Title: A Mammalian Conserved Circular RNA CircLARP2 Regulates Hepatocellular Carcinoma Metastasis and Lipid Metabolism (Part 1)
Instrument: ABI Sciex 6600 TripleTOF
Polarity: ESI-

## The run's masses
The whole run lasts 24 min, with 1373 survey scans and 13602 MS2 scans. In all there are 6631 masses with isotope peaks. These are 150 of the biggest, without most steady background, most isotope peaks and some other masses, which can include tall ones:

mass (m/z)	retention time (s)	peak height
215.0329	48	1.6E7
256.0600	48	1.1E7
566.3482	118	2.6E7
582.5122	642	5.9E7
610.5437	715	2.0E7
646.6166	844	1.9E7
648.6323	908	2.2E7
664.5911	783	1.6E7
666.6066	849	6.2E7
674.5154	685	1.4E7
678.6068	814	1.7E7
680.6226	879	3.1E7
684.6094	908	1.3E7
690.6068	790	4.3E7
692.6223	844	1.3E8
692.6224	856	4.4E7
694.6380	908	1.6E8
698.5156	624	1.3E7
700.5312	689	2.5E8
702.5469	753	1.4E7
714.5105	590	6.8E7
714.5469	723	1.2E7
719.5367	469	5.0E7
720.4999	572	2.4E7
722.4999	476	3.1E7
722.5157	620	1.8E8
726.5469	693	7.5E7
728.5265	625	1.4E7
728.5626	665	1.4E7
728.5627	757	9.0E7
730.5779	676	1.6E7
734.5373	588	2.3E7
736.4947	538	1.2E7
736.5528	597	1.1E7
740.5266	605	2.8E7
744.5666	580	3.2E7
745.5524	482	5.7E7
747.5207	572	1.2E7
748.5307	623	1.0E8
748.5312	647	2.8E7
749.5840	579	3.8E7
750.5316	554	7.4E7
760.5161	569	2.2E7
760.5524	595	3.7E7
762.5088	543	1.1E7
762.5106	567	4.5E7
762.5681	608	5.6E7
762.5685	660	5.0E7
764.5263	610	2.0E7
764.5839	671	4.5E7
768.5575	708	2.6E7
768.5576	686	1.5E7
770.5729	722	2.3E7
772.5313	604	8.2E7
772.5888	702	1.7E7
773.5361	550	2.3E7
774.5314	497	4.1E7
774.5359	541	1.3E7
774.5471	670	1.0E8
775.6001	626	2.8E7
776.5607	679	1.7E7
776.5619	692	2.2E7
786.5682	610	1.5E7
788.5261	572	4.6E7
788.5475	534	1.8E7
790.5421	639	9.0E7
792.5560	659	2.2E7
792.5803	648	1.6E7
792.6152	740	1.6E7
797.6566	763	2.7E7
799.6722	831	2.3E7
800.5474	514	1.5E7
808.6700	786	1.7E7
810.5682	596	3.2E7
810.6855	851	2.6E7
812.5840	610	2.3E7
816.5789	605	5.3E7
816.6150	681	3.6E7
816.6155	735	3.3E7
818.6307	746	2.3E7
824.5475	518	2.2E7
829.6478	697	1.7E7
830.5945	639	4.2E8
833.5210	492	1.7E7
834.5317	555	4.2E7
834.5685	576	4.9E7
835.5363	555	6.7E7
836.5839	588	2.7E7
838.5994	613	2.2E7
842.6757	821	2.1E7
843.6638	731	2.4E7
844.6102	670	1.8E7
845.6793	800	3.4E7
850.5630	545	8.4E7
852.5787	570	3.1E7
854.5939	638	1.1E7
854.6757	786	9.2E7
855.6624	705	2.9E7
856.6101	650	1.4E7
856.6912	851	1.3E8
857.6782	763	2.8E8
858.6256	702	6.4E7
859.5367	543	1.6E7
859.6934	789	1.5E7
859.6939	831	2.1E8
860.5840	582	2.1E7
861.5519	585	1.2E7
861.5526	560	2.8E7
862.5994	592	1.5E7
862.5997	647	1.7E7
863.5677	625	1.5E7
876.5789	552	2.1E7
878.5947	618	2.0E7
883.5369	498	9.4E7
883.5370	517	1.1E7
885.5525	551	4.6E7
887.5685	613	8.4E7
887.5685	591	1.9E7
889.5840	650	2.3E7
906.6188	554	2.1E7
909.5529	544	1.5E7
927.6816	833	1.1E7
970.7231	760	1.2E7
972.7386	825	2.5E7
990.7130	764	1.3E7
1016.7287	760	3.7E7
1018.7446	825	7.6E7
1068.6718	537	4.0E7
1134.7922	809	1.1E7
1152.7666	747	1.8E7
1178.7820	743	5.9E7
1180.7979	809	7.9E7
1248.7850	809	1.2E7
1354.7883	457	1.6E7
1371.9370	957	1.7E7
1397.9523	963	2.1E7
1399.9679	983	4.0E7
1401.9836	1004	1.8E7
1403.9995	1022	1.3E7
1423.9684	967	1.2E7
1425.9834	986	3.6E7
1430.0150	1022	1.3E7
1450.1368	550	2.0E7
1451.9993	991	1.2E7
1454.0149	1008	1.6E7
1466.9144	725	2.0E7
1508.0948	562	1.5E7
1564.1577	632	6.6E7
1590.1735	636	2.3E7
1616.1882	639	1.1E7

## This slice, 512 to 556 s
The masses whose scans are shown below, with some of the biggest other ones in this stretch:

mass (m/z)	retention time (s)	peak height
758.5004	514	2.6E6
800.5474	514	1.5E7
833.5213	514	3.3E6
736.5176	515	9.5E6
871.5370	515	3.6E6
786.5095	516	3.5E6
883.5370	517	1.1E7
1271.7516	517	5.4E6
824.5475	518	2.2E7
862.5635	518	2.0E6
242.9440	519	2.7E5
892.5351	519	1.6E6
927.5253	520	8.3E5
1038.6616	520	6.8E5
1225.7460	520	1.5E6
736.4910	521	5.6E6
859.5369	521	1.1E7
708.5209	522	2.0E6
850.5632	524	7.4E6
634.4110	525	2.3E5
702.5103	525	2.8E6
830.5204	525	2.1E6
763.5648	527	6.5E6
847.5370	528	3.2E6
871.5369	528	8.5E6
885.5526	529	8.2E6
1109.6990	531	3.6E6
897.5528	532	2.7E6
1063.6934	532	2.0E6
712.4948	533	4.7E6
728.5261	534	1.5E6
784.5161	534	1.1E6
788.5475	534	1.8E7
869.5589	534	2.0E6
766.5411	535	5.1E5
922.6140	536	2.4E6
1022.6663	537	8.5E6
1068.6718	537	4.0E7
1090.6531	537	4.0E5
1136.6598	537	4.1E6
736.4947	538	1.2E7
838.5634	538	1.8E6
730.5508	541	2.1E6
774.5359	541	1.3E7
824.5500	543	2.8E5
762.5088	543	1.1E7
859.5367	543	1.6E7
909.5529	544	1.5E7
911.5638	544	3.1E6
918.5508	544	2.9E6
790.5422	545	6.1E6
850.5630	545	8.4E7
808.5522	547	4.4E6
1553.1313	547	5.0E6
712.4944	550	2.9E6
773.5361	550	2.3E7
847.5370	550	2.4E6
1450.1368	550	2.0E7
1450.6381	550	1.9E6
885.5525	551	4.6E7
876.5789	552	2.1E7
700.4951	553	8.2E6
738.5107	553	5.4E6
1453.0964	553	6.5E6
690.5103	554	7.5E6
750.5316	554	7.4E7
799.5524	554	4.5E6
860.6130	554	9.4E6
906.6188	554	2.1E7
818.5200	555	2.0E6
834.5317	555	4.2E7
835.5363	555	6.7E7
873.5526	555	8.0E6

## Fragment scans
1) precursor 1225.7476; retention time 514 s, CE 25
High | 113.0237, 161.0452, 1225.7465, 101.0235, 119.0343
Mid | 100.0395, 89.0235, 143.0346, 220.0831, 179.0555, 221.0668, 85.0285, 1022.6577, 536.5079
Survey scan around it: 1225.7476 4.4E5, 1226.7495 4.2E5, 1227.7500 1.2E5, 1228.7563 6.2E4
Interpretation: The ion is C60H109N2O23-.

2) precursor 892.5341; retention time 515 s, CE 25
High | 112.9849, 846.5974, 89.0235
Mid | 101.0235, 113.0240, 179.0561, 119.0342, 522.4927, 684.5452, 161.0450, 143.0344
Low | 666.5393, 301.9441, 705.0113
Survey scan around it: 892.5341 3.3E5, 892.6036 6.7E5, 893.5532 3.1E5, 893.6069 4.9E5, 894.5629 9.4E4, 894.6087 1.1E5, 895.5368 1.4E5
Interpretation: The ion is C46H80NNaO12P-. Another ion of the same compound would help confirm this. The spectrum may be mixed.

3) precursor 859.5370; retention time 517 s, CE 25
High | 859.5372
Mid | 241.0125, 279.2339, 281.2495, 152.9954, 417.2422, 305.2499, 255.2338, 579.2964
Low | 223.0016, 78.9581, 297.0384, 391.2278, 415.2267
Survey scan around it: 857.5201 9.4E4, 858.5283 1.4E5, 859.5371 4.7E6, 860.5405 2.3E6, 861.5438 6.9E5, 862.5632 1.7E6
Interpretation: Fragments are those of a phosphatidylinositol. Mass fits PI 36:3, C45H81O13P, as [M-H]-.
Peak assignments: 859.5372: C45H80O13P- (precursor); 579.2964: C27H48O11P-; 417.2422: C21H38O6P-; 415.2267: C21H36O6P-; 391.2278: C26H31O3-; 305.2499: C20H33O2-; 297.0384: C9H14O9P-; 281.2495: C18H33O2-; 279.2339: C18H31O2-; 255.2338: C16H31O2-; 241.0125: C6H10O8P-; 223.0016: C6H8O7P-; 152.9954: C3H6O5P-

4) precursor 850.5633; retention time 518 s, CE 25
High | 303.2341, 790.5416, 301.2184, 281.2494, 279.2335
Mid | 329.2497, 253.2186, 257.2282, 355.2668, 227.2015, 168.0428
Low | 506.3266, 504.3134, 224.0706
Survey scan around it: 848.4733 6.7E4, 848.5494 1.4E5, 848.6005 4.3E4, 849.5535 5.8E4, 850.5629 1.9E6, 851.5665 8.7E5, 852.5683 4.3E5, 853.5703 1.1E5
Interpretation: Lipid: PC 38:6 (C46H80NO8P, [M+HCOO]-). Only the total of carbons and double bonds is known.
Peak assignments: 790.5416: C45H77NO8P- loss of C2H4O2; 506.3266: C25H49NO7P-; 329.2497: C22H33O2-; 303.2341: C20H31O2-; 301.2184: C20H29O2-; 281.2494: C18H33O2-; 279.2335: C18H31O2-; 257.2282: C19H29-; 253.2186: C16H29O2-; 227.2015: C14H27O2-; 224.0706: C7H15NO5P-; 168.0428: C4H11NO4P-

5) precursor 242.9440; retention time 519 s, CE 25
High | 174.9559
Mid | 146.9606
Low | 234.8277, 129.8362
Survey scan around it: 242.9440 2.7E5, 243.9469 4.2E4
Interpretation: Reads as inorganic or metal-containing ion. Confidence 0.65.

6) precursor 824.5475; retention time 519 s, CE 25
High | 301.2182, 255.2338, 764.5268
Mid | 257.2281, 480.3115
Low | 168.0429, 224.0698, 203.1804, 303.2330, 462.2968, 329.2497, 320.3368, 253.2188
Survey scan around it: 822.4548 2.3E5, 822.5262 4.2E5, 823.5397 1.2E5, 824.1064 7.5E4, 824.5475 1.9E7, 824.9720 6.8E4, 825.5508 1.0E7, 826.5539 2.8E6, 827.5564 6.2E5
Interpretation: PC 16:0_20:5, C44H78NO8P, [M+HCOO]-; phosphatidylcholine by its class-specific fragments.
Peak assignments: 764.5268: C43H75NO8P- loss of C2H4O2; 480.3115: C23H47NO7P-; 301.2182: C20H29O2-; 257.2281: C19H29-; 255.2338: C16H31O2-; 224.0698: C7H15NO5P-; 168.0429: C4H11NO4P-

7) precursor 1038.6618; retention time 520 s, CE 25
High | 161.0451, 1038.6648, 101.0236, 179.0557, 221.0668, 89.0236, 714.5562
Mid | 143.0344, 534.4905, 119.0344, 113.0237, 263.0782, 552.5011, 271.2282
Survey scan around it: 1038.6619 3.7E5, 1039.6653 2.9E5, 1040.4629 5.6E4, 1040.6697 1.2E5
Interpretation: [M-H]- of C52H97NO19; a weak lead is Gb3Cer t18:0/16:1, CCCCCCCCCC=CCCCCC(=O)NC(COC1OC(CO)C(OC2OC(CO)C(OC3OC(CO)C(O)C(O)C3O)C(O)C2O)C(O)C1O)C(O)C(O)CCCCCCCCCCCCCC or something close to it. Confidence 0.51.
Possible structures for C52H97NO19 [M-H]- (probability): 6% Gb3Cer t18:0/16:1, CCCCCCCCCC=CCCCCC(=O)NC(COC1OC(CO)C(OC2OC(CO)C(OC3OC(CO)C(O)C(O)C3O)C(O)C2O)C(O)C1O)C(O)C(O)CCCCCCCCCCCCCC; 3% iGb3Cer t18:0/16:1, CCCCCCCCCC=CCCCCC(=O)NC(COC1OC(CO)C(OC2OC(CO)C(O)C(OC3OC(CO)C(O)C(O)C3O)C2O)C(O)C1O)C(O)C(O)CCCCCCCCCCCCCC; 3% CCCCCCCCCCCCCC=CC(O)C(COC1OC(CO)C(OC2OC(CO)C(OC3OC(CO)C(O)C(O)C3O)C(O)C2O)C(O)C1O)NC(=O)C(O)CCCCCCCCCCCCCC (in silico); 88% not listed
Peak assignments: 1038.6648: C52H96NO19- (precursor); 714.5562: C40H76NO9-; 271.2282: C16H31O3-; 263.0782: C10H15O8-; 221.0668: C8H13O7-; 179.0557: C6H11O6-; 161.0451: C6H9O5-; 143.0344: C6H7O4-; 119.0344: C4H7O4-

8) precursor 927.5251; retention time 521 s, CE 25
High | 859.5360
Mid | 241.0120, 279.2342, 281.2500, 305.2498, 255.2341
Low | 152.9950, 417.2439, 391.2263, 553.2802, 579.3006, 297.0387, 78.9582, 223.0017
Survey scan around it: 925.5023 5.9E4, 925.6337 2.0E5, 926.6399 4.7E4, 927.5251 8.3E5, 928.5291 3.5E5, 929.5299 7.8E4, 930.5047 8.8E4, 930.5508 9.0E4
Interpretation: Elutes with scan 3, and together they fit one molecule, C45H81O13P, as [M-H]- there and [M-H+HCOONa]- here. Probably PI 36:3, C45H81O13P, as [M-H+HCOONa]-. Another ion of the same compound would help confirm this. Confidence 0.80.
Peak assignments: 553.2802: C25H46O11P-; 417.2439: C28H33O3-; 305.2498: C20H33O2-; 281.2500: C18H33O2-; 279.2342: C18H31O2-; 255.2341: C16H31O2-

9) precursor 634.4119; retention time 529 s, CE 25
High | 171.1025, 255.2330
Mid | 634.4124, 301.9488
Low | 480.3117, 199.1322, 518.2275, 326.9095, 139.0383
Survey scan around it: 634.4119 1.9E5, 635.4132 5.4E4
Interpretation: Likely formula C32H62NO9P ([M-H]-, ion C32H61NO9P-). Confidence 0.98. Likely class: Glycerophospholipids.
Possible structures for C32H62NO9P [M-H]- (probability): 15% CCCCCCCCCCCCCCCC(=O)OCC(COP(=O)(O)OCCN(C)C)OC(=O)CCCCCCCC=O; 85% not listed
Peak assignments: 634.4124: C32H61NO9P- (precursor); 480.3117: C23H47NO7P- loss of C9H14O2; 255.2330: C16H31O2-; 171.1025: C9H15O3-

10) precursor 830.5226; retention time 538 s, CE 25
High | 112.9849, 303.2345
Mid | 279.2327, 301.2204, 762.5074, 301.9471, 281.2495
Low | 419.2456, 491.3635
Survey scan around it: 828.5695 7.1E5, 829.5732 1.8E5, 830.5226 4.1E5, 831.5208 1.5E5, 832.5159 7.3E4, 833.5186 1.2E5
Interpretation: Ion formula probably C43H77NO12P-. Another ion of the same compound would help confirm this.

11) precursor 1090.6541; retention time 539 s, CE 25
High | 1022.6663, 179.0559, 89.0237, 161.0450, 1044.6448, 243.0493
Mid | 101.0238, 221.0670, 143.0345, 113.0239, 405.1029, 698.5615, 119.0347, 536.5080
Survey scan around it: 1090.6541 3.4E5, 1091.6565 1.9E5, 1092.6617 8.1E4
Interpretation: [M-H+HCOONa]- of C52H97NO18; a weak lead is iGb3Cer d18:1/16:0, CCCCCCCCCCCCCC=CC(O)C(COC1OC(CO)C(OC2OC(CO)C(O)C(OC3OC(CO)C(O)C(O)C3O)C2O)C(O)C1O)NC(=O)CCCCCCCCCCCCCCC or something close to it. Confidence 0.52. Likely class: Sphingolipids. Another ion of the same compound would help confirm this.
Peak assignments: 698.5615: C40H76NO8-; 405.1029: C14H22NaO12-; 243.0493: C8H12NaO7-; 221.0670: C8H13O7-; 179.0559: C6H11O6-; 161.0450: C6H9O5-; 143.0345: C6H7O4-; 119.0347: C4H7O4-; 113.0239: C5H5O3-; 101.0238: C4H5O3-; 89.0237: C3H5O3-

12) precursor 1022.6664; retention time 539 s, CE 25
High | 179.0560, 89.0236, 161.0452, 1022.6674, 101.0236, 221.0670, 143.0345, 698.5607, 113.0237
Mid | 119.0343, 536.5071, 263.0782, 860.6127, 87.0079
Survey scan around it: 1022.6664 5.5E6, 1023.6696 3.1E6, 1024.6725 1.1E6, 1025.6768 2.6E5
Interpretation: Comes out with scan 11, and together they fit one molecule, C52H97NO18, as [M-H+HCOONa]- there and [M-H]- here. [M-H]- of C52H97NO18; a weak lead is iGb3Cer d18:1/16:0, CCCCCCCCCCCCCC=CC(O)C(COC1OC(CO)C(OC2OC(CO)C(O)C(OC3OC(CO)C(O)C(O)C3O)C2O)C(O)C1O)NC(=O)CCCCCCCCCCCCCCC or something close to it. Confidence 0.53. Likely class: Sphingolipids.
Peak assignments: 1022.6674: C52H96NO18- (precursor); 860.6127: C46H86NO13- loss of C6H10O5; 698.5607: C40H76NO8-; 263.0782: C10H15O8-; 221.0670: C8H13O7-; 179.0560: C6H11O6-; 161.0452: C6H9O5-; 143.0345: C6H7O4-

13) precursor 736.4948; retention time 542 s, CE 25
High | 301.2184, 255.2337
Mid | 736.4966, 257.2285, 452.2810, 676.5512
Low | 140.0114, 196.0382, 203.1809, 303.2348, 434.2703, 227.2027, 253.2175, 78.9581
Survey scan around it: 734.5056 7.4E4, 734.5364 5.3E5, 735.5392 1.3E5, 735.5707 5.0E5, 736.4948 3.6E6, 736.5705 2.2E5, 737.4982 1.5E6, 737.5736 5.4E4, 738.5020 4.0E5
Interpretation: [M-H]- of PE 16:0_20:5, C41H72NO8P (rule-based lipid annotation). Chain lengths come from the fragments; sn-positions and double-bond positions are open.
Peak assignments: 736.4966: C41H71NO8P- (precursor); 301.2184: C20H29O2-; 257.2285: C19H29-; 255.2337: C16H31O2-; 196.0382: C5H11NO5P-; 140.0114: C2H7NO4P-

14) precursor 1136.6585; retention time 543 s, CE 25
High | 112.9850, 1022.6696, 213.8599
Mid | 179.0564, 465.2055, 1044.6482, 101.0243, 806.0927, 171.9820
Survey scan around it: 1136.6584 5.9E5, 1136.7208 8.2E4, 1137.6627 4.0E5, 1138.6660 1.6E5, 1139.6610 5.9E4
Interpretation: Comes out with scan 11, and the two masses fit one molecule, C52H97NO18, as [M-H+HCOONa]- there and [M+CF3COO]- here. Going by this scan only: The ion is C54H99NNaO22-. Another ion of the same compound would help confirm this. Confidence 0.95.
Peak assignments: 179.0564: C6H11O6-; 112.9850: C2H2NaO4-; 101.0243: C4H5O3-

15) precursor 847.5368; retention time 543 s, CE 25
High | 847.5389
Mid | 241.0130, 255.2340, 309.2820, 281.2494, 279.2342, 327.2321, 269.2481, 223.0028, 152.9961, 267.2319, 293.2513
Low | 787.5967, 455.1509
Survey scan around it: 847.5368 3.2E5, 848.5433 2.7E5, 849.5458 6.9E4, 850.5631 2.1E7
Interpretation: phosphatidylinositol; PI 17:0_18:2; C44H81O13P; [M-H]-.
Peak assignments: 847.5389: C44H80O13P- (precursor); 327.2321: C15H36O5P-; 281.2494: C18H33O2-; 279.2342: C18H31O2-; 255.2340: C16H31O2-; 241.0130: C6H10O8P-; 223.0028: C6H8O7P-; 152.9961: C3H6O5P-

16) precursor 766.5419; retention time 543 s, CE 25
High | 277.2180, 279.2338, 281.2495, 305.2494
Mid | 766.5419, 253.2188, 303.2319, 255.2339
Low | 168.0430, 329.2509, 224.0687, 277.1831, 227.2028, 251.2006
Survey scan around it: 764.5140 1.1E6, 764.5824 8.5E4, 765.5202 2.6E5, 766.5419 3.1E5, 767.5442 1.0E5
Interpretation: The ion is C43H77NO8P-. Confidence 0.97. Likely class: Glycerophospholipids.
Peak assignments: 766.5419: C43H77NO8P- (precursor); 305.2494: C20H33O2-; 281.2495: C18H33O2-; 279.2338: C18H31O2-; 277.2180: C18H29O2-; 255.2339: C16H31O2-; 253.2188: C16H29O2-; 227.2028: C14H27O2-; 168.0430: C4H11NO4P-

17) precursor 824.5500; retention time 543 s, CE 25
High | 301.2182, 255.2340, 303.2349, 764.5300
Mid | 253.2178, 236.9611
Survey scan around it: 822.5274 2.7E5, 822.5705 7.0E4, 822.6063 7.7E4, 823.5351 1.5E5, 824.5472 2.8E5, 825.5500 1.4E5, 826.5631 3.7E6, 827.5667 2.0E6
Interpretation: [M+HCOO]- of PC 36:5, C44H78NO8P (rule-based lipid annotation). Sum composition; the individual chains are not resolved.
Peak assignments: 301.2182: C20H29O2-; 255.2340: C16H31O2-; 253.2178: C16H29O2-

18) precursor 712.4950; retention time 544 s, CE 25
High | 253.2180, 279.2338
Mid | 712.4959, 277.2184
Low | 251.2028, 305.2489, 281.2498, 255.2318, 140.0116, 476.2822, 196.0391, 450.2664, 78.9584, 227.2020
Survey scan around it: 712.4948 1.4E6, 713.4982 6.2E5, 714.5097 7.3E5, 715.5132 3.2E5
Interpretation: Lipid: PE 16:1_18:2 (C39H72NO8P, [M-H]-). Double-bond positions are not determined.
Peak assignments: 712.4959: C39H71NO8P- (precursor); 305.2489: C20H33O2-; 281.2498: C18H33O2-; 279.2338: C18H31O2-; 277.2184: C18H29O2-; 253.2180: C16H29O2-; 251.2028: C16H27O2-; 140.0116: C2H7NO4P-

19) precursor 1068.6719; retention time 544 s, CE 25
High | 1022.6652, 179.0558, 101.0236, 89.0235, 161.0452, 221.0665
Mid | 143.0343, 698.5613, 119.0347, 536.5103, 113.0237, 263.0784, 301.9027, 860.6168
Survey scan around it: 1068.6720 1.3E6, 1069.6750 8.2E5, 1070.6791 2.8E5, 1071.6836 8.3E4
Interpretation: Elutes with scan 11, and the two masses fit one molecule, C52H97NO18, as [M-H+HCOONa]- there and [M+HCOO]- here. So this ion is probably C53H98NO20-.
Peak assignments: 1022.6652: C52H96NO18- loss of CH2O2; 698.5613: C40H76NO8-; 263.0784: C10H15O8-; 221.0665: C8H13O7-; 179.0558: C6H11O6-; 161.0452: C6H9O5-; 119.0347: C4H7O4-

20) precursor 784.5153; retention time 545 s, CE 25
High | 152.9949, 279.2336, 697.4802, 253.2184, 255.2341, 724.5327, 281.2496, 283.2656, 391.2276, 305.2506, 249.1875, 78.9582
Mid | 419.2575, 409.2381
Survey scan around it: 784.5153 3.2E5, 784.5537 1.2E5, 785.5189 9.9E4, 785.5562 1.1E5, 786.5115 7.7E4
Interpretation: Level 3: PS 36:3 | C42H76NO10P | [M-H]-.
Peak assignments: 419.2575: C21H40O6P-; 409.2381: C19H38O7P-; 391.2276: C19H36O6P-; 283.2656: C18H35O2-; 281.2496: C18H33O2-; 279.2336: C18H31O2-; 255.2341: C16H31O2-; 253.2184: C16H29O2-; 249.1875: C16H25O2-

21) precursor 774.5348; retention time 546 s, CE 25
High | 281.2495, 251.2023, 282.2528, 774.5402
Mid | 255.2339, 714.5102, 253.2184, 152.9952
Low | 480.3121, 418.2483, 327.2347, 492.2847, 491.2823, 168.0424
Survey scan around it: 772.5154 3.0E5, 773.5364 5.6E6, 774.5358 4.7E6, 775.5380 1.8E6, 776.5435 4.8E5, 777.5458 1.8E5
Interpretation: phosphatidylcholine; PC 32:2; C40H76NO8P; [M+HCOO]-.
Peak assignments: 774.5402: C41H77NO10P- (precursor); 714.5102: C39H73NO8P- loss of C2H4O2; 480.3121: C23H47NO7P-; 281.2495: C18H33O2-; 255.2339: C16H31O2-; 253.2184: C16H29O2-; 251.2023: C16H27O2-

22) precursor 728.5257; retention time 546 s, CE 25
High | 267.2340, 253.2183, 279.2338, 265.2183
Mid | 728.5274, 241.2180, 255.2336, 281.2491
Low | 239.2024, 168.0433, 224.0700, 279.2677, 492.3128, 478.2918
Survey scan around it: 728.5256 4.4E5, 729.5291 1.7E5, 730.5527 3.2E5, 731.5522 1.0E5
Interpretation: The ion is C40H75NO8P-. Confidence 1.00. Likely class: Glycerophospholipids.
Peak assignments: 728.5274: C40H75NO8P- (precursor); 281.2491: C18H33O2-; 279.2338: C18H31O2-; 267.2340: C17H31O2-; 265.2183: C17H29O2-; 255.2336: C16H31O2-; 253.2183: C16H29O2-; 241.2180: C15H29O2-; 239.2024: C15H27O2-; 224.0700: C7H15NO5P-; 168.0433: C4H11NO4P-

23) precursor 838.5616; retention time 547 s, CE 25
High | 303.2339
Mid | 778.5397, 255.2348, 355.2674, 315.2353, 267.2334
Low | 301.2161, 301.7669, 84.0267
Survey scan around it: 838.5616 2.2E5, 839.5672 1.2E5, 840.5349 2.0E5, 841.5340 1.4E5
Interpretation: The ion is C46H81NO10P-. Confidence 0.99. Likely class: Glycerophospholipids.
Peak assignments: 778.5397: C44H77NO8P- loss of C2H4O2; 303.2339: C20H31O2-; 267.2334: C17H31O2-

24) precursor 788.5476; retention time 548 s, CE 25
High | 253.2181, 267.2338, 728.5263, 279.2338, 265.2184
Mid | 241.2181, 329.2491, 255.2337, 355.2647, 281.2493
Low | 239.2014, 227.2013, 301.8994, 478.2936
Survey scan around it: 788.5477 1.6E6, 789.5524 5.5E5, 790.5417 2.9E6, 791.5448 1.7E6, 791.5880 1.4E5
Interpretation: Lipid: PC 33:2 (C41H78NO8P, [M+HCOO]-).
Peak assignments: 728.5263: C40H75NO8P- loss of C2H4O2; 355.2647: C24H35O2-; 329.2491: C22H33O2-; 281.2493: C18H33O2-; 279.2338: C18H31O2-; 267.2338: C17H31O2-; 265.2184: C17H29O2-; 255.2337: C16H31O2-; 253.2181: C16H29O2-; 241.2181: C15H29O2-; 239.2014: C15H27O2-; 227.2013: C14H27O2-

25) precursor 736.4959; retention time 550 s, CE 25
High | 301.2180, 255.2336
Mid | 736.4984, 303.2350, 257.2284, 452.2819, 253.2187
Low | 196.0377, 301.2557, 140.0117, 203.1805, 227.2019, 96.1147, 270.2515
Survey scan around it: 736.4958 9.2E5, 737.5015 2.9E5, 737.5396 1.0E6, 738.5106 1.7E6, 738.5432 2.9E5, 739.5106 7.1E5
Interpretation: The fragments point to phosphatidylethanolamine: PE 16:0_20:5, C41H72NO8P, [M-H]-.
Peak assignments: 736.4984: C41H71NO8P- (precursor); 301.2180: C20H29O2-; 257.2284: C19H29-; 255.2336: C16H31O2-; 253.2187: C16H29O2-; 203.1805: C15H23-; 196.0377: C5H11NO5P-; 140.0117: C2H7NO4P-

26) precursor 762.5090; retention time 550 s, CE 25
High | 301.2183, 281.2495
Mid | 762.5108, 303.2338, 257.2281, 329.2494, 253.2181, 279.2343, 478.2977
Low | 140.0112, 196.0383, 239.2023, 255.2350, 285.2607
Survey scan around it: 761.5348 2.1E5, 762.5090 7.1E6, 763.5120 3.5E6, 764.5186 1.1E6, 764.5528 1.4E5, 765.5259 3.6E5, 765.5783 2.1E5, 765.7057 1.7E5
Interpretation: Fragments are those of a phosphatidylethanolamine. Mass fits PE 18:1_20:5, C43H74NO8P, as [M-H]-. Chain lengths come from the fragments; sn-positions and double-bond positions are open.
Peak assignments: 762.5108: C43H73NO8P- (precursor); 329.2494: C22H33O2-; 303.2338: C20H31O2-; 301.2183: C20H29O2-; 281.2495: C18H33O2-; 279.2343: C18H31O2-; 257.2281: C19H29-; 253.2181: C16H29O2-; 239.2023: C15H27O2-; 196.0383: C5H11NO5P-; 140.0112: C2H7NO4P-

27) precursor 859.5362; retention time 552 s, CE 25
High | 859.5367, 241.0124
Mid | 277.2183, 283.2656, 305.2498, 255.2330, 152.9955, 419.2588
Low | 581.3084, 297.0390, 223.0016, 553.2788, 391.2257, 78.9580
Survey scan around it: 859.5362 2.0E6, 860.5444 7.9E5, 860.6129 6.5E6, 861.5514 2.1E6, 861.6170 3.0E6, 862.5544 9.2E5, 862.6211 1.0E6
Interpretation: [M-H]- of PI 36:3, C45H81O13P (rule-based lipid annotation).
Peak assignments: 859.5367: C45H80O13P- (precursor); 553.2788: C25H46O11P-; 419.2588: C21H40O6P-; 391.2257: C19H36O6P-; 305.2498: C20H33O2-; 297.0390: C9H14O9P-; 283.2656: C18H35O2-; 277.2183: C18H29O2-; 255.2330: C16H31O2-; 241.0124: C6H10O8P-; 223.0016: C6H8O7P-; 152.9955: C3H6O5P-

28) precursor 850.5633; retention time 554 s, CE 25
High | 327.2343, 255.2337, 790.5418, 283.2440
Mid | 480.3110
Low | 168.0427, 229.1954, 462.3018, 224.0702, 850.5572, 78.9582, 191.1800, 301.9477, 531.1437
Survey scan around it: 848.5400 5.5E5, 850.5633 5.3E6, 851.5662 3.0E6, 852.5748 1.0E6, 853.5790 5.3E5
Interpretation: [M+HCOO]- of PC 16:0_22:6, C46H80NO8P (rule-based lipid annotation). Chain lengths come from the fragments; sn-positions and double-bond positions are open.
Peak assignments: 850.5572: C47H81NO10P- (precursor); 790.5418: C45H77NO8P- loss of C2H4O2; 480.3110: C23H47NO7P-; 327.2343: C22H31O2-; 283.2440: C21H31-; 255.2337: C16H31O2-; 168.0427: C4H11NO4P-

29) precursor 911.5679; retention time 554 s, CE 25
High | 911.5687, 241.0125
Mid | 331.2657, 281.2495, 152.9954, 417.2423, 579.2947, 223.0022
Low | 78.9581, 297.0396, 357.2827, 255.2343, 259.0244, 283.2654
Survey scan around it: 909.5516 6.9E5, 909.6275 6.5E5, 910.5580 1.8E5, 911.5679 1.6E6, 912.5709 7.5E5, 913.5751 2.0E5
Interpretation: PI 18:1_22:4, C49H85O13P, [M-H]-; phosphatidylinositol by its class-specific fragments.
Peak assignments: 911.5687: C49H84O13P- (precursor); 579.2947: C27H48O11P-; 417.2423: C21H38O6P-; 331.2657: C22H35O2-; 297.0396: C9H14O9P-; 283.2654: C18H35O2-; 281.2495: C18H33O2-; 255.2343: C16H31O2-; 241.0125: C6H10O8P-; 223.0022: C6H8O7P-; 152.9954: C3H6O5P-

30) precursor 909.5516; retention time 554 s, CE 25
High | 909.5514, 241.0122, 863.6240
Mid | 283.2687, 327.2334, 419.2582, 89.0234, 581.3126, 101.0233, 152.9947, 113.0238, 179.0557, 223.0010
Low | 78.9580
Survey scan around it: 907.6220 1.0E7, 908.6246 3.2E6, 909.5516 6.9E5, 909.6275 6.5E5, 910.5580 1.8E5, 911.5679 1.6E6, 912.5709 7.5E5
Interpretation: The ion is C49H82O13P-. Confidence 0.98. Likely class: Glycerophospholipids.
Peak assignments: 909.5514: C49H82O13P- (precursor); 581.3126: C27H50O11P-; 419.2582: C21H40O6P-; 327.2334: C22H31O2-; 241.0122: C6H10O8P-; 223.0010: C6H8O7P-; 179.0557: C6H11O6-; 113.0238: C5H5O3-

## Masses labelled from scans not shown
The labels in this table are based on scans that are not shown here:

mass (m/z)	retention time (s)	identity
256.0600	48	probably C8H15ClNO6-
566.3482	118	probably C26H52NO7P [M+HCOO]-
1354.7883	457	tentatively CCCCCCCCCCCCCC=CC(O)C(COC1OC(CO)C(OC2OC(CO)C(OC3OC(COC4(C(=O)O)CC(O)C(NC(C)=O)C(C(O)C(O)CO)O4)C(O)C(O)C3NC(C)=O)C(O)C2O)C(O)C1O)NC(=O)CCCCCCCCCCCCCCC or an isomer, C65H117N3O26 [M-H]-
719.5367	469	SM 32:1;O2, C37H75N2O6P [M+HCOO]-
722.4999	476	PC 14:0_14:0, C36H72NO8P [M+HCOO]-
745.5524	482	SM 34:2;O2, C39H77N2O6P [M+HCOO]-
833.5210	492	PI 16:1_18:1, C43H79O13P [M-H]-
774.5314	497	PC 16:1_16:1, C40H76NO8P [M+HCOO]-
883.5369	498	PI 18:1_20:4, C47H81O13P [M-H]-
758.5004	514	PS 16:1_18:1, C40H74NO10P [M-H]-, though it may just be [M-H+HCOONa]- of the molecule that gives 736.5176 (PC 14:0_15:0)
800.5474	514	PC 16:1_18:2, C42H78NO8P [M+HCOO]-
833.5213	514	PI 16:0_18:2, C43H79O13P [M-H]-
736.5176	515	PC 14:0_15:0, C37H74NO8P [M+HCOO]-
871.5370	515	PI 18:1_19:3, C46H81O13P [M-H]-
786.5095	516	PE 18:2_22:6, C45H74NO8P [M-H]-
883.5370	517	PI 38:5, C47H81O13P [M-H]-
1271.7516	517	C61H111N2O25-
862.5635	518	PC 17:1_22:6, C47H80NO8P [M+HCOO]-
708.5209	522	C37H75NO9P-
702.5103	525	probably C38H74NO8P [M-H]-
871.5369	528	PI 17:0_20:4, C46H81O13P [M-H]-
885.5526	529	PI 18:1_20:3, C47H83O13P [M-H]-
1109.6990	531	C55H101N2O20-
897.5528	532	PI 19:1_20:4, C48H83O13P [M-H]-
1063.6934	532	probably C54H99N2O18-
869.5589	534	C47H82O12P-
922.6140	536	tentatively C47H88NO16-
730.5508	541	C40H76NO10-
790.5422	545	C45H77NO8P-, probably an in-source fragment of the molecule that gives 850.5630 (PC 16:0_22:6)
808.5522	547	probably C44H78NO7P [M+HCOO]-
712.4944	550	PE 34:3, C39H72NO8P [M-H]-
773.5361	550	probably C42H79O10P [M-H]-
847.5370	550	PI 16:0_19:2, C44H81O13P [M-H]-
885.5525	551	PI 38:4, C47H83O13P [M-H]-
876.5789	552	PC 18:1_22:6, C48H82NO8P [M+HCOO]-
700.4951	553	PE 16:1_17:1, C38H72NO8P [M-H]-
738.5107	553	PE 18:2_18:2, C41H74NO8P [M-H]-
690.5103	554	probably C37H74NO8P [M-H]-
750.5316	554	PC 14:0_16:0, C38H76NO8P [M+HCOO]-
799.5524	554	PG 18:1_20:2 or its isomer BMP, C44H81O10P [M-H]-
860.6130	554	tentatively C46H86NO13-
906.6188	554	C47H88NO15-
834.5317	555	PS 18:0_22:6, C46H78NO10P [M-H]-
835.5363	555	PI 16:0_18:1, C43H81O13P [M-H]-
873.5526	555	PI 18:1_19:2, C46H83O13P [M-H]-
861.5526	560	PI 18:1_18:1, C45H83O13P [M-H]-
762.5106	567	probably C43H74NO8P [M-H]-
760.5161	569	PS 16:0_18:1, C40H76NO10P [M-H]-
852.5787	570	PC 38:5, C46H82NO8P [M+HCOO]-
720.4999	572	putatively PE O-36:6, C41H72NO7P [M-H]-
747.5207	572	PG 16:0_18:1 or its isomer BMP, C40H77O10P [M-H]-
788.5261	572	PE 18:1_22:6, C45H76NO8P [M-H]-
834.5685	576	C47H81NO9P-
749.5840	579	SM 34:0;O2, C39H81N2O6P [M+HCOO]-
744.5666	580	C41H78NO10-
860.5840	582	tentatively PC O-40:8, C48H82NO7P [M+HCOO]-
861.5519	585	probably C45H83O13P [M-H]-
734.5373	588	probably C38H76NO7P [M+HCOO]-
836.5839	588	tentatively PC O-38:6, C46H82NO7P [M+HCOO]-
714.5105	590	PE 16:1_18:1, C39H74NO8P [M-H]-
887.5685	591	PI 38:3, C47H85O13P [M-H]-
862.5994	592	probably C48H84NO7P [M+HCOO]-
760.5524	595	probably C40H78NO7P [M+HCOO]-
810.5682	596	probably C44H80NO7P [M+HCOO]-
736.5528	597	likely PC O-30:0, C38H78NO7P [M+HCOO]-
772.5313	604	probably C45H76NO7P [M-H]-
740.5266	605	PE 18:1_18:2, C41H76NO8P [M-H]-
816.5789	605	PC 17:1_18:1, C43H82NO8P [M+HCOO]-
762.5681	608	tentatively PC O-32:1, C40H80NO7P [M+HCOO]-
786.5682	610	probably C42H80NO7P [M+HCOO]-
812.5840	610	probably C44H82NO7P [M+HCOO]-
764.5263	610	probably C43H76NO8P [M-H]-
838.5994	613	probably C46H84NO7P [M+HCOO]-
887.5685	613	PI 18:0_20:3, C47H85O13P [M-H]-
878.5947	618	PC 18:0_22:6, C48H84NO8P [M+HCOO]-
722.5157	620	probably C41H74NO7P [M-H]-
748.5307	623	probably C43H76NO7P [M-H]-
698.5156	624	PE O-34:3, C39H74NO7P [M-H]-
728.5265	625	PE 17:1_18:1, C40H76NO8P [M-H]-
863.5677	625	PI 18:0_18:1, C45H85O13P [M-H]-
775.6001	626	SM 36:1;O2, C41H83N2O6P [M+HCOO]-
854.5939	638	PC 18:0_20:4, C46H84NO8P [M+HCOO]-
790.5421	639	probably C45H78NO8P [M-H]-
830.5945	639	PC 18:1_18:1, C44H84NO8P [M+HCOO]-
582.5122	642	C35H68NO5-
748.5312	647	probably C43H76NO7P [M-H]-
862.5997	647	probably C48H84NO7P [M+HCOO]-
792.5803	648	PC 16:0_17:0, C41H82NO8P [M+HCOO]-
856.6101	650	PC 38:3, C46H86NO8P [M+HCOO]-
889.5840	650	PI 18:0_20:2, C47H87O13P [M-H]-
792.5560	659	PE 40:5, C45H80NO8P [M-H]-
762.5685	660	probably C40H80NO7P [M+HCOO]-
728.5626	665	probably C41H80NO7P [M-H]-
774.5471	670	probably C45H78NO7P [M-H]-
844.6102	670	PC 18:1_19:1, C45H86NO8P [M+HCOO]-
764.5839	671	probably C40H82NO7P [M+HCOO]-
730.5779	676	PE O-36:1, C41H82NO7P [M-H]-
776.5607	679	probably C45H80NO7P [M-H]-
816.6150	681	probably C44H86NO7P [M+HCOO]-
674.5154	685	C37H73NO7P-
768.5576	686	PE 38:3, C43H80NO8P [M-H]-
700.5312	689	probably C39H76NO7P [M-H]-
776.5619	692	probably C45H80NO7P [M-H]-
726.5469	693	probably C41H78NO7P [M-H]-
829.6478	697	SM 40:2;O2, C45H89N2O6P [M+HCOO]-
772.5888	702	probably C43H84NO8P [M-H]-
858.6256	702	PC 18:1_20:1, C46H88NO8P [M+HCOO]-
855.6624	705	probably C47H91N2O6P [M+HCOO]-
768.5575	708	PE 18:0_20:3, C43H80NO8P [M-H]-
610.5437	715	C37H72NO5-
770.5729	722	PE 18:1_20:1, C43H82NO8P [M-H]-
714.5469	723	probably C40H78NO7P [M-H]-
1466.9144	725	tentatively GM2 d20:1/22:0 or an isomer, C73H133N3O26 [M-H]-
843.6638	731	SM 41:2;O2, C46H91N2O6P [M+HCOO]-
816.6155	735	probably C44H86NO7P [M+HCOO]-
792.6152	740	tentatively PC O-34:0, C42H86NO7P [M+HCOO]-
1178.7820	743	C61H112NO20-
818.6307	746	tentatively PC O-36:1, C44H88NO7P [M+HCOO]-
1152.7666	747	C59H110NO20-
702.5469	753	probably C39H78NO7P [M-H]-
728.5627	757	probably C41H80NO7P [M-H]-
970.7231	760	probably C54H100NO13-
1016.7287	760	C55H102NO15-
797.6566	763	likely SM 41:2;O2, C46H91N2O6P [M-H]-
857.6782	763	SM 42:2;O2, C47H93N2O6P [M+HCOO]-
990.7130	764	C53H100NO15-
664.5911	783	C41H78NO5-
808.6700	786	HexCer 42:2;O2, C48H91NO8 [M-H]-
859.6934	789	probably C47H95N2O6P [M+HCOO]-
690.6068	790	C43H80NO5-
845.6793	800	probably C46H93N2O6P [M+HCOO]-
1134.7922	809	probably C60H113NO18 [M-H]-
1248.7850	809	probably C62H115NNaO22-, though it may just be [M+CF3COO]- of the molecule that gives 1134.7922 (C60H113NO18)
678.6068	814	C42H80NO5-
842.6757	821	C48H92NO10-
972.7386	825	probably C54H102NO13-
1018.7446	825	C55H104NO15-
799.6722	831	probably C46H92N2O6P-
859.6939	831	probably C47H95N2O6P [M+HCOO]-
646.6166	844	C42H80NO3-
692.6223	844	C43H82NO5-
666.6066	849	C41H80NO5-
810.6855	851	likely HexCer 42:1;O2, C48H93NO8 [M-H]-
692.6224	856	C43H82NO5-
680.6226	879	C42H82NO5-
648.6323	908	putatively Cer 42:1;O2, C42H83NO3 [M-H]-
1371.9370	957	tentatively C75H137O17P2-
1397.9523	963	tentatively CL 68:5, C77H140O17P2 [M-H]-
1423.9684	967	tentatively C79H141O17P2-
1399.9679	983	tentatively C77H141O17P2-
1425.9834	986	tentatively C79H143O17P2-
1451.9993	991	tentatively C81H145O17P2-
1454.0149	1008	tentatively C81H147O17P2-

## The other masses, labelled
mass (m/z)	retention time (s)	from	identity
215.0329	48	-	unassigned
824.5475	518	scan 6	PC 16:0_20:5, C44H78NO8P [M+HCOO]-
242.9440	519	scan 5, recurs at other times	probably an inorganic or metal-containing ion (perhaps background, or a peak's tail)
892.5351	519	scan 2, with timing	probably [M+HCOO+HCOONa]- of the molecule that gives 824.5475 (PC 16:0_20:5)
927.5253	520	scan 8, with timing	probably [M-H+HCOONa]- of the molecule that gives 859.5369 (PI 36:3)
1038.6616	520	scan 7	tentatively Gb3Cer t18:0/16:1 or an isomer, C52H97NO19 [M-H]-
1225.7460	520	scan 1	probably C60H109N2O23-
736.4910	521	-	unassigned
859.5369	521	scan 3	PI 36:3, C45H81O13P [M-H]-
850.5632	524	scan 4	PC 38:6, C46H80NO8P [M+HCOO]-
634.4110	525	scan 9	probably C32H62NO9P [M-H]-
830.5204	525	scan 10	tentatively C43H77NO12P-
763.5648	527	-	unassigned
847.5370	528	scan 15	PI 17:0_18:2, C44H81O13P [M-H]-
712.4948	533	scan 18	PE 16:1_18:2, C39H72NO8P [M-H]-
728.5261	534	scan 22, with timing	C40H75NO8P-, probably an in-source fragment of the molecule that gives 788.5475 (PC 33:2)
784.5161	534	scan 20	PS 36:3, C42H76NO10P [M-H]-
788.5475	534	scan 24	PC 33:2, C41H78NO8P [M+HCOO]-
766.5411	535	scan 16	C43H77NO8P-
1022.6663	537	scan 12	tentatively iGb3Cer d18:1/16:0 or an isomer, C52H97NO18 [M-H]-
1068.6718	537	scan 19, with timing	probably [M+HCOO]- of the molecule that gives 1022.6663 (tentatively iGb3Cer d18:1/16:0 or an isomer)
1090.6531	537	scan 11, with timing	probably [M-H+HCOONa]- of the molecule that gives 1022.6663 (tentatively iGb3Cer d18:1/16:0 or an isomer)
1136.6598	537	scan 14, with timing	probably C54H99NNaO22-, though it may just be [M+CF3COO]- of the molecule that gives 1022.6663 (tentatively iGb3Cer d18:1/16:0 or an isomer)
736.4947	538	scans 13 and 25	PE 16:0_20:5, C41H72NO8P [M-H]-
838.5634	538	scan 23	C46H81NO10P-
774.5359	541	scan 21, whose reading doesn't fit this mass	unassigned
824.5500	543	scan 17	PC 36:5, C44H78NO8P [M+HCOO]-
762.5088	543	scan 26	PE 18:1_20:5, C43H74NO8P [M-H]-
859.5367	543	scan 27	PI 36:3, C45H81O13P [M-H]-
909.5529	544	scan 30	C49H82O13P-
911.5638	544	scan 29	PI 18:1_22:4, C49H85O13P [M-H]-
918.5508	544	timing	probably [M+HCOO+HCOONa]- of the molecule that gives 850.5630 (PC 16:0_22:6)
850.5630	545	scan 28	PC 16:0_22:6, C46H80NO8P [M+HCOO]-
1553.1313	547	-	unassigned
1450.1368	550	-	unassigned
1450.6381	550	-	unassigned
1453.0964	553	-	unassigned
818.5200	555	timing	probably [M+HCOO+HCOONa]- of the molecule that gives 750.5316 (PC 14:0_16:0)
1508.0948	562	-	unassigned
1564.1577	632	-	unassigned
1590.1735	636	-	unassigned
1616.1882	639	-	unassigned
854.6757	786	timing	probably [M+HCOO]- of the molecule that gives 808.6700 (HexCer 42:2;O2)
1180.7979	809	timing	probably [M+HCOO]- of the molecule that gives 1134.7922 (C60H113NO18)
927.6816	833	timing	probably [M+HCOO+HCOONa]- of the molecule that gives 859.6939 (C47H95N2O6P)
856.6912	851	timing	probably [M+HCOO]- of the molecule that gives 810.6855 (likely HexCer 42:1;O2)
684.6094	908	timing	probably [M+Cl]- of the molecule that gives 648.6323 (putatively Cer 42:1;O2)
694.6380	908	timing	probably [M+HCOO]- of the molecule that gives 648.6323 (putatively Cer 42:1;O2)
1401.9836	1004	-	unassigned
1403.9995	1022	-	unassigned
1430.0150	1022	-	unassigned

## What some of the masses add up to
- At 518 s, 2 masses probably come from one molecule, PC 16:0_20:5 (C44H78NO8P): 824.5475 [M+HCOO]- and 892.5351 [M+HCOO+HCOONa]-.
- At 521 s, 2 masses probably come from one molecule, PI 36:3 (C45H81O13P): 859.5369 [M-H]- and 927.5253 [M-H+HCOONa]-.
- At 534 s, 2 masses probably come from one molecule, PC 33:2 (C41H78NO8P): 788.5475 [M+HCOO]- and 728.5261 fragment.
- At 537 s, 3 masses probably come from one molecule, tentatively iGb3Cer d18:1/16:0 or an isomer (C52H97NO18): 1022.6663 [M-H]-, 1068.6718 [M+HCOO]- and 1090.6531 [M-H+HCOONa]-.
- At 545 s, 3 masses probably come from one molecule, PC 16:0_22:6 (C46H80NO8P): 850.5630 [M+HCOO]-, 918.5508 [M+HCOO+HCOONa]- and 790.5422 fragment.
- At 554 s, 2 masses probably come from one molecule, PC 14:0_16:0 (C38H76NO8P): 750.5316 [M+HCOO]- and 818.5200 [M+HCOO+HCOONa]-.
- At 786 s, 2 masses probably come from one molecule, HexCer 42:2;O2 (C48H91NO8): 808.6700 [M-H]- and 854.6757 [M+HCOO]-.
- At 809 s, 2 masses probably come from one molecule, C60H113NO18: 1134.7922 [M-H]- and 1180.7979 [M+HCOO]-.
- At 831 s, 2 masses probably come from one molecule, C47H95N2O6P: 859.6939 [M+HCOO]- and 927.6816 [M+HCOO+HCOONa]-.
- At 851 s, 2 masses probably come from one molecule, likely HexCer 42:1;O2 (C48H93NO8): 810.6855 [M-H]- and 856.6912 [M+HCOO]-.
- At 908 s, 3 masses probably come from one molecule, putatively Cer 42:1;O2 (C42H83NO3): 648.6323 [M-H]-, 694.6380 [M+HCOO]- and 684.6094 [M+Cl]-.